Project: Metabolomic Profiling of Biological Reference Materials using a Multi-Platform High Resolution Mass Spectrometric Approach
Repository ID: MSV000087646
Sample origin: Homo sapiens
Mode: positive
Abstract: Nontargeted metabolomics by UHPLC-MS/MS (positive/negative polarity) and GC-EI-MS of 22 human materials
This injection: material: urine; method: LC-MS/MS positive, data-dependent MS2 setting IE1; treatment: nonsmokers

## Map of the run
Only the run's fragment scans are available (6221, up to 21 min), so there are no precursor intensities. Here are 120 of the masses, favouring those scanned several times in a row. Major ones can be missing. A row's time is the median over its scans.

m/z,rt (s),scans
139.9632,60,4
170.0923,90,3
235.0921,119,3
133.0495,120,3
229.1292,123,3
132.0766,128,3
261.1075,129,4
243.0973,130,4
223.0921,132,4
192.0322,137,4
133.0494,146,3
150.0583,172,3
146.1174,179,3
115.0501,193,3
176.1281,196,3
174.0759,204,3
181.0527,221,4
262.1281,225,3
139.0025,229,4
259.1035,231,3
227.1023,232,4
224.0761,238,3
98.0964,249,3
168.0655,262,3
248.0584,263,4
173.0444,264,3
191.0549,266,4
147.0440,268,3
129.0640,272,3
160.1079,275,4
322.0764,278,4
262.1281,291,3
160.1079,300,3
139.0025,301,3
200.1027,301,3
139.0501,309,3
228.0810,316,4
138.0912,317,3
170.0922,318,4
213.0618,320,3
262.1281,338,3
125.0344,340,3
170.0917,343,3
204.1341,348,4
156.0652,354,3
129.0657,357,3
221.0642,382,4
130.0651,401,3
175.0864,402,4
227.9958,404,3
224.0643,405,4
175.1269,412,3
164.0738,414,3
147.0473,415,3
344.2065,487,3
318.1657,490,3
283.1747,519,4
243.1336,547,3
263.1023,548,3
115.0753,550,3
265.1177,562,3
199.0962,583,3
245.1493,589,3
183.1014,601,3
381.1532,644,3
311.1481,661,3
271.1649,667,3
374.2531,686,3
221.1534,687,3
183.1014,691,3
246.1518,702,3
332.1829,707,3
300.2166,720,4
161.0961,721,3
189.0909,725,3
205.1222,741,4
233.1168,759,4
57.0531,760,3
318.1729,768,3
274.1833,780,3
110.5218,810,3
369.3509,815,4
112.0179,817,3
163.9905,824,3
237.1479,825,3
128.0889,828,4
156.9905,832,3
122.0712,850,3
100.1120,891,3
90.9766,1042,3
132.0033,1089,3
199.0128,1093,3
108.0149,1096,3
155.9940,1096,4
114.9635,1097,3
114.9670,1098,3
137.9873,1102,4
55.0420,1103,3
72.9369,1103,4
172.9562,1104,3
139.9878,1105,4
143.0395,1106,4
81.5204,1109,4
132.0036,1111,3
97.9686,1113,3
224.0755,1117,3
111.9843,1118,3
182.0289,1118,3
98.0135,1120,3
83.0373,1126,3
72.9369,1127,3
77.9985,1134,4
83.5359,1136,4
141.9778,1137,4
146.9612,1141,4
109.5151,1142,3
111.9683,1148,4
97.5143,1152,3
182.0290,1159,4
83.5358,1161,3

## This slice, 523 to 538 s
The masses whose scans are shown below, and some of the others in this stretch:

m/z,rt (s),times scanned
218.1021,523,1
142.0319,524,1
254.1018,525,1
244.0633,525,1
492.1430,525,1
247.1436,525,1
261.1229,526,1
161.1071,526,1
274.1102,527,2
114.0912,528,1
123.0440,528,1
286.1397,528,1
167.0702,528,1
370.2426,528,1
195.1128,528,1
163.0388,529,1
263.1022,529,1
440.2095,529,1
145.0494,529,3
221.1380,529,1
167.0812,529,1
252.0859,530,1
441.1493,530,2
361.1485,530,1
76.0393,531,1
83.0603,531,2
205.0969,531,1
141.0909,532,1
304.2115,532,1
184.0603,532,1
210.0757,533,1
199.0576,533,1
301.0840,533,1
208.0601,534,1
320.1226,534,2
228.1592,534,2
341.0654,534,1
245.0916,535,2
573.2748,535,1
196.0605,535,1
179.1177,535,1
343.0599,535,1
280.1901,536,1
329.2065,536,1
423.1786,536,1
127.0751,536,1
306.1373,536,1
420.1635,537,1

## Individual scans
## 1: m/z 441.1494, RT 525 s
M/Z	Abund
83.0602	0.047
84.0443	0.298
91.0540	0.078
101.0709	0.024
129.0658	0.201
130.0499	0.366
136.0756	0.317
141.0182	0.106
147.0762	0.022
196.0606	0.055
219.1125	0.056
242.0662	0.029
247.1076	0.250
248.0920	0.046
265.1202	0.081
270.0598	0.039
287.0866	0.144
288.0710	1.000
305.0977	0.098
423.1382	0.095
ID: Likely formula C19H24N2O10 ([M+H]+, ion C19H25N2O10+). Confidence 0.98. Likely class: Carboxylic acids and derivatives.
Chance of each structure for C19H24N2O10 [M+H]+: NC(=O)CCC(NC(=O)Cc1ccccc1)C(=O)OC1OC(C(=O)O)C(O)C(O)C1O (in silico), p=13%; something else, p=87%
Peak assignments: 423.1382 C19H23N2O9+; 305.0977 C11H17N2O8+; 288.0710 C11H14NO8+; 287.0866 C11H15N2O7+; 248.0920 C13H14NO4+; 247.1076 C13H15N2O3+; 219.1125 C12H15N2O2+; 196.0606 C9H10NO4+; 141.0182 C6H5O4+; 136.0756 C8H10NO+; 130.0499 C5H8NO3+; 129.0658 C5H9N2O2+; 91.0540 C7H7+; 84.0443 C4H6NO+; 83.0602 C4H7N2+

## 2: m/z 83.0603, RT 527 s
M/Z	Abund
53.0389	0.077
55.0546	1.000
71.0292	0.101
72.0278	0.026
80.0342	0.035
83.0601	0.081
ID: Likely formula C4H6N2 ([M+H]+, ion C4H7N2+).

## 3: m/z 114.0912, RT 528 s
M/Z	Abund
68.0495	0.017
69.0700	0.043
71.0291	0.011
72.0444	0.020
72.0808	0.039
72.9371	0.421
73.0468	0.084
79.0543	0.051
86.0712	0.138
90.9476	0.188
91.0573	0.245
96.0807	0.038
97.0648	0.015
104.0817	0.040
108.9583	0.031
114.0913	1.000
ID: The ion is C6H12NO+. This ion alone may not settle the call.

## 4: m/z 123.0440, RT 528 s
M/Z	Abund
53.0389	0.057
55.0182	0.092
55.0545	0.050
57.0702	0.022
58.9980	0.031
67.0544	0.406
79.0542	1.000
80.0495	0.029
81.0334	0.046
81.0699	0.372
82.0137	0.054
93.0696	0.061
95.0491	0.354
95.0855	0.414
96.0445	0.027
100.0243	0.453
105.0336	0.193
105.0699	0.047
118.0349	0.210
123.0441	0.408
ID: Likely formula C7H6O2 ([M+H]+, ion C7H7O2+). Confidence 0.76.
Peak assignments: 123.0441 C7H7O2+ (precursor); 105.0336 C7H5O+; 95.0491 C6H7O+; 81.0334 C5H5O+; 79.0542 C6H7+; 67.0544 C5H7+; 55.0182 C3H3O+; 53.0389 C4H5+

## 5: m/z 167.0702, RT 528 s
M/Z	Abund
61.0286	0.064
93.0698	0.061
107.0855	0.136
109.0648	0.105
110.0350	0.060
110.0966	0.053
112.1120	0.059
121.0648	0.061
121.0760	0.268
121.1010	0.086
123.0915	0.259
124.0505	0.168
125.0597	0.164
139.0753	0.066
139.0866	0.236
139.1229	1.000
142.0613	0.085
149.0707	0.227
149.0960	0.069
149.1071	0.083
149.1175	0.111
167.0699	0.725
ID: Likely formula C9H10O3 ([M+H]+, ion C9H11O3+).

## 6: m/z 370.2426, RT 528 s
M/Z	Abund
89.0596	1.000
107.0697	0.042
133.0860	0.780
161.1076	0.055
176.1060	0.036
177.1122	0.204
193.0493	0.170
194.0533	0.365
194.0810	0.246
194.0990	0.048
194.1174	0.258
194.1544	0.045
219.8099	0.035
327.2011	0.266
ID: Likely formula C8H16O4 ([2M+NH4]+, ion C16H36NO8+). This ion alone may not settle the call. Confidence 0.70.
Peak assignments: 327.2011 C14H31O8+; 194.1544 C12H20NO+; 194.1174 C11H16NO2+; 194.0810 C10H12NO3+; 177.1122 C8H17O4+; 133.0860 C6H13O3+; 107.0697 C4H11O3+; 89.0596 C4H9O2+

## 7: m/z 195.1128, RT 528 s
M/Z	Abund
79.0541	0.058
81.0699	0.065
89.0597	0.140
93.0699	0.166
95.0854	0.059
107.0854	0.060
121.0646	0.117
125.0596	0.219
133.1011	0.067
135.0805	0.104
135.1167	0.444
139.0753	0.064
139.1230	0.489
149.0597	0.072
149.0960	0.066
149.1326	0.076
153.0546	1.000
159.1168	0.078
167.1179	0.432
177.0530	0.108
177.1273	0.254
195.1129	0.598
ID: Tentative composition C10H15N2O2+.

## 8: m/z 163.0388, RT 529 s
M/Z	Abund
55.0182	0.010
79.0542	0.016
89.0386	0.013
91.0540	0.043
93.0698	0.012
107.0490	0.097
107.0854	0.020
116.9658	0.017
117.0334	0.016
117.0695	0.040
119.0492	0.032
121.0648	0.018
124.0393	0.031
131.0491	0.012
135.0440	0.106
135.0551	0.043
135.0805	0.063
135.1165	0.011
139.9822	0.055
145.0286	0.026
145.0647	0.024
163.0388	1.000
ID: The ion is C9H7O3+. Confidence 0.90.
Peak assignments: 163.0388 C9H7O3+ (precursor); 145.0286 C9H5O2+; 135.0440 C8H7O2+; 119.0492 C8H7O+; 117.0334 C8H5O+; 107.0490 C7H7O+; 91.0540 C7H7+; 89.0386 C7H5+; 79.0542 C6H7+; 55.0182 C3H3O+

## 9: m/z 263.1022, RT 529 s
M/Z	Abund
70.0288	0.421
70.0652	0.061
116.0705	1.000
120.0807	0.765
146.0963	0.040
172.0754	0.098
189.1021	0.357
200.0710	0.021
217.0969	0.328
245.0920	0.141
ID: Likely formula C13H14N2O4 ([M+H]+, ion C13H15N2O4+). Confidence 0.86. Likely class: Carboxylic acids and derivatives.
Chance of each structure: O=C(O)CC1NC(=O)C(Cc2ccccc2)NC1=O as [M+H]+, p=33%; 5-benzyl-1-methyl-3,6-dioxopiperazine-2-carboxylic acid, CN1C(=O)C(Cc2ccccc2)NC(=O)C1C(=O)O as [M+H]+, p=6%; Asp-Phe, NC(CC(=O)O)C(=O)NC(Cc1ccccc1)C(=O)O as [M+H-H2O]+, p=6%; 6-amino-3-benzyl-1,4-oxazocane-2,5,8-trione, NC1CC(=O)OC(=O)C(Cc2ccccc2)NC1=O as [M+H]+, p=5%; something else, p=50%
Peak assignments: 245.0920 C13H13N2O3+; 217.0969 C12H13N2O2+; 189.1021 C11H13N2O+; 172.0754 C11H10NO+; 146.0963 C10H12N+; 120.0807 C8H10N+; 116.0705 C5H10NO2+; 70.0652 C4H8N+; 70.0288 C3H4NO+

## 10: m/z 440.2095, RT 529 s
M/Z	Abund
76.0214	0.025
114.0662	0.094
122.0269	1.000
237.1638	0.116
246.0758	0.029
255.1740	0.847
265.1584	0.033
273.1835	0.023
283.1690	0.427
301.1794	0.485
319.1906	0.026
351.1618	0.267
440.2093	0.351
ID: Tentative composition C22H34NO6S+. Confidence 0.68.
Peak assignments: 440.2093 C22H34NO6S+ (precursor); 351.1618 C19H27O4S+; 301.1794 C19H25O3+; 283.1690 C19H23O2+; 255.1740 C18H23O+; 237.1638 C18H21+; 122.0269 C3H8NO2S+

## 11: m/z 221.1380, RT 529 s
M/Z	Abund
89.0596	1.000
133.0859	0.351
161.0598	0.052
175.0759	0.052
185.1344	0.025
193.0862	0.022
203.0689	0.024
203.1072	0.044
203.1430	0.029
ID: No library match. Ranked ion formulas (unconfirmed): C10H21O5+, score 0.46. By mass alone: 133.0859 C6H13O3+, 89.0596 C4H9O2+.

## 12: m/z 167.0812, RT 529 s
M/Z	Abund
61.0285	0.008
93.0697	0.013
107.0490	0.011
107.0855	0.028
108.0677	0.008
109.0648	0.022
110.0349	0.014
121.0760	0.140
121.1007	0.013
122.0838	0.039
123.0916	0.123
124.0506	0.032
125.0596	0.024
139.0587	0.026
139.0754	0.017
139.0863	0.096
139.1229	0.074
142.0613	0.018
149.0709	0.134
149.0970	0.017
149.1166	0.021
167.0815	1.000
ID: The ion is C8H11N2O2+. Confidence 1.00.
Peak assignments: 167.0815 C8H11N2O2+ (precursor); 149.0709 C8H9N2O+; 139.0863 C7H11N2O+; 125.0596 C7H9O2+; 123.0916 C7H11N2+; 122.0838 C7H10N2+•; 121.0760 C7H9N2+; 109.0648 C7H9O+; 107.0490 C7H7O+; 93.0697 C7H9+; 61.0285 C2H5O2+

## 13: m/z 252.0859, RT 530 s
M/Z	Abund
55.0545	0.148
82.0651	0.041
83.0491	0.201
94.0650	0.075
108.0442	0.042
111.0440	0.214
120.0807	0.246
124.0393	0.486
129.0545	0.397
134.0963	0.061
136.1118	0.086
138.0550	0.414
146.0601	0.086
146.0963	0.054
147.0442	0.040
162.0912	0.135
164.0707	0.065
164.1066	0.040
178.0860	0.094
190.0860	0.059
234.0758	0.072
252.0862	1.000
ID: Tentative composition C12H14NO5+. Confidence 0.76.
Peak assignments: 252.0862 C12H14NO5+ (precursor); 234.0758 C12H12NO4+; 190.0860 C11H12NO2+; 178.0860 C10H12NO2+; 164.1066 C10H14NO+; 164.0707 C9H10NO2+; 162.0912 C10H12NO+; 147.0442 C9H7O2+; 146.0963 C10H12N+; 146.0601 C9H8NO+; 138.0550 C7H8NO2+; 136.1118 C9H14N+; 134.0963 C9H12N+; 129.0545 C6H9O3+; 124.0393 C6H6NO2+; 120.0807 C8H10N+; 111.0440 C6H7O2+; 108.0442 C6H6NO+; 94.0650 C6H8N+; 83.0491 C5H7O+; 82.0651 C5H8N+; 55.0545 C4H7+

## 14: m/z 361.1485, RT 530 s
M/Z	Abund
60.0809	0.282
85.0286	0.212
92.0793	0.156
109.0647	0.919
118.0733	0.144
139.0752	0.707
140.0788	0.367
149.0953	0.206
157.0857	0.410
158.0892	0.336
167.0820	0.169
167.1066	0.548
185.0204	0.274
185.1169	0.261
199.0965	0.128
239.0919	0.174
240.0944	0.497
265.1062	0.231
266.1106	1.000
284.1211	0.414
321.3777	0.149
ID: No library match. Formula: undetermined. Precursor loses C6H10O5 to 199.0965, C6H8O6 to 185.1169. By mass alone: 167.0820 C8H11N2O2+, 157.0857 C8H13O3+, 109.0647 C7H9O+, 85.0286 C4H5O2+, 60.0809 C3H10N+.

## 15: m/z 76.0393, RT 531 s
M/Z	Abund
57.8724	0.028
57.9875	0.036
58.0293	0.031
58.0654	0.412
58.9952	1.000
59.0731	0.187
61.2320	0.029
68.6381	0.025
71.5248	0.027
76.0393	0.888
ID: Tentative composition C2H6NO2+. A better scan would help confirm this. Some main peaks are unassigned, so the spectrum may be mixed.

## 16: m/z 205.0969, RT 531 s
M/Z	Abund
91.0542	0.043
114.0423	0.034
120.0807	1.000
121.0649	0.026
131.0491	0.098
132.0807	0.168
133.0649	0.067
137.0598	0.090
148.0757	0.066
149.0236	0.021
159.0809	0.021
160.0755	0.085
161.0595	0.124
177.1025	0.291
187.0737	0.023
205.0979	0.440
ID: The ion is C11H13N2O2+. Confidence 1.00. Likely class: Carboxylic acids and derivatives.
Peak assignments: 205.0979 C11H13N2O2+ (precursor); 177.1025 C10H13N2O+; 161.0595 C10H9O2+; 160.0755 C10H10NO+; 148.0757 C9H10NO+; 137.0598 C8H9O2+; 133.0649 C9H9O+; 132.0807 C9H10N+; 131.0491 C9H7O+; 120.0807 C8H10N+; 91.0542 C7H7+

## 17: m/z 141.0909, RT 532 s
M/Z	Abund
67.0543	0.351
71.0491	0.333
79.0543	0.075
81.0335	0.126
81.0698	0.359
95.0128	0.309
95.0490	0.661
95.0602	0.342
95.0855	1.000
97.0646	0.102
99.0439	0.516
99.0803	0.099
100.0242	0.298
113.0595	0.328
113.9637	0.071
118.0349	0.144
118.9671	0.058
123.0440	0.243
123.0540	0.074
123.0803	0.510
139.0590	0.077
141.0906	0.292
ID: The ion is C8H13O2+. May be an in-source fragment. Confidence 0.99.
Peak assignments: 141.0906 C8H13O2+ (precursor); 123.0803 C8H11O+; 113.0595 C6H9O2+; 99.0803 C6H11O+; 99.0439 C5H7O2+; 95.0855 C7H11+; 95.0490 C6H7O+; 81.0698 C6H9+; 81.0335 C5H5O+; 79.0543 C6H7+; 71.0491 C4H7O+; 67.0543 C5H7+

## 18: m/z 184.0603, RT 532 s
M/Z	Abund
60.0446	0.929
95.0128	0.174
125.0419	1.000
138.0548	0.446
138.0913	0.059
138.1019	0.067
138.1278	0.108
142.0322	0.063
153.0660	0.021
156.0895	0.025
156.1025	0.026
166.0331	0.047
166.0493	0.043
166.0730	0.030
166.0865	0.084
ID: Likely formula C8H9NO4 ([M+H]+, ion C8H10NO4+). Confidence 0.79.
Chance of each structure for C8H9NO4 [M+H]+: 2-(3-hydroxy-2-methyl-4-oxo-3H-pyridin-5-yl)acetic acid, CC1=NC=C(CC(=O)O)C(=O)C1O, p=16%; Nc1ccc(OCC(=O)O)c(O)c1 (in silico), p=3%; something else, p=81%
Peak assignments: 166.0493 C8H8NO3+; 138.0548 C7H8NO2+; 95.0128 C5H3O2+; 60.0446 C2H6NO+

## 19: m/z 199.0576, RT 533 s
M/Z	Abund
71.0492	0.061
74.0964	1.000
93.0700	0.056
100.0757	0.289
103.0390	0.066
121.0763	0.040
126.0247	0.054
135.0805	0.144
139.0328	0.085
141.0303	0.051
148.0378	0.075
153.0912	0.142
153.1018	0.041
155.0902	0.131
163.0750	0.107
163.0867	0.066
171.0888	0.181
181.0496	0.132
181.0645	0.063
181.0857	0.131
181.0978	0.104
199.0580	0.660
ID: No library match. Formula: undetermined. By mass alone: 103.0390 C4H7O3+, 71.0492 C4H7O+.

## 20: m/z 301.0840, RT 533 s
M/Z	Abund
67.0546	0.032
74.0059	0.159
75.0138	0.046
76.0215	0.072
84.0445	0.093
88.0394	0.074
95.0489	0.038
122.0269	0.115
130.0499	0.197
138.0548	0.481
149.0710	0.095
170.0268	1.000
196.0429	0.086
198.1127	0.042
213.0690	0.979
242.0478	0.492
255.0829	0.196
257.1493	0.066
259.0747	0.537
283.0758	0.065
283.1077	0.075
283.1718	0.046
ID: Likely formula C12H16N2O5S ([M+H]+, ion C12H17N2O5S+). Confidence 0.97. Likely class: Carboxylic acids and derivatives.
Peak assignments: 259.0747 C10H15N2O4S+; 242.0478 C10H12NO4S+; 213.0690 C9H13N2O2S+; 198.1127 C10H16NO3+; 196.0429 C9H10NO2S+; 170.0268 C7H8NO2S+; 149.0710 C8H9N2O+; 138.0548 C7H8NO2+; 130.0499 C5H8NO3+; 122.0269 C3H8NO2S+; 88.0394 C3H6NO2+; 84.0445 C4H6NO+; 76.0215 C2H6NS+; 74.0059 C2H4NS+

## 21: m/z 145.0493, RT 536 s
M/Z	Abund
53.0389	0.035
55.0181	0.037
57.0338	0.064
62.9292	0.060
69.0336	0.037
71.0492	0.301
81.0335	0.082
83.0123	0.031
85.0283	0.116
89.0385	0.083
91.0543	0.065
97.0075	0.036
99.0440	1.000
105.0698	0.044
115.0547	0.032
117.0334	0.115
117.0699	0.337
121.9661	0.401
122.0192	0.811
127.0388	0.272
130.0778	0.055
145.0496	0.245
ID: The ion is C6H9O4+. A better scan would help confirm this. Confidence 0.96.
Peak assignments: 145.0496 C6H9O4+ (precursor); 127.0388 C6H7O3+; 99.0440 C5H7O2+; 85.0283 C4H5O2+; 81.0335 C5H5O+; 71.0492 C4H7O+; 57.0338 C3H5O+

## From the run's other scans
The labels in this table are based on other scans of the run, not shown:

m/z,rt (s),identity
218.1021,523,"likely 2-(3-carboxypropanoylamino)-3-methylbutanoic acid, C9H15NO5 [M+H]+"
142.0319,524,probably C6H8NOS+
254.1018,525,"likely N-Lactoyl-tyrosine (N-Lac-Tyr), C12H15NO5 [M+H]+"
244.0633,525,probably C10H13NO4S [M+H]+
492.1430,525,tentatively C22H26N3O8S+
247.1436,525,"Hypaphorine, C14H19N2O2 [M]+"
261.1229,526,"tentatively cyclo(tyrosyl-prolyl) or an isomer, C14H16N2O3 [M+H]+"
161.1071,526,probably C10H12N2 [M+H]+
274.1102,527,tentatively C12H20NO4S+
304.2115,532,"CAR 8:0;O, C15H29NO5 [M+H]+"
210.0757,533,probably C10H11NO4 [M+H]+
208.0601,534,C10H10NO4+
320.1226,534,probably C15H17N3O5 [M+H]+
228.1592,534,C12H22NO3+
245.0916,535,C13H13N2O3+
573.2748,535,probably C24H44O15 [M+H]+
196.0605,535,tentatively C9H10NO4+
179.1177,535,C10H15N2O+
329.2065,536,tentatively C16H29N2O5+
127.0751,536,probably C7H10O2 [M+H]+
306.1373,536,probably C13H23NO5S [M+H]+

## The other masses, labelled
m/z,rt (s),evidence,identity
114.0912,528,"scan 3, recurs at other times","probably C6H12NO+ (perhaps background, or a peak's tail)"
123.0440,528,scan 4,probably C7H6O2 [M+H]+
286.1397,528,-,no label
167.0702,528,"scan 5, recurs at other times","probably C9H10O3 [M+H]+ (perhaps background, or a peak's tail)"
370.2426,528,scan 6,probably C8H16O4 [2M+NH4]+
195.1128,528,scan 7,tentatively C10H15N2O2+
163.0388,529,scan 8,C9H7O3+
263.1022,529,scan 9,probably C13H14N2O4 [M+H]+
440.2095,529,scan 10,tentatively C22H34NO6S+
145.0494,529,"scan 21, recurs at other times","probably C6H9O4+ (perhaps background, or a peak's tail)"
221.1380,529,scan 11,no label
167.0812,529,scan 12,C8H11N2O2+
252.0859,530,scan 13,tentatively C12H14NO5+
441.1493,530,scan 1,probably C19H24N2O10 [M+H]+
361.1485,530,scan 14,no label
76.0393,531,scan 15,tentatively C2H6NO2+ (the spectrum may be mixed)
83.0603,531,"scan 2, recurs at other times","probably C4H6N2 [M+H]+ (perhaps background, or a peak's tail)"
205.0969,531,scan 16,C11H13N2O2+
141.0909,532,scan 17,C8H13O2+
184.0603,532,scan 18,probably C8H9NO4 [M+H]+
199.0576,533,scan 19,no label
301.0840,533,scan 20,probably C12H16N2O5S [M+H]+
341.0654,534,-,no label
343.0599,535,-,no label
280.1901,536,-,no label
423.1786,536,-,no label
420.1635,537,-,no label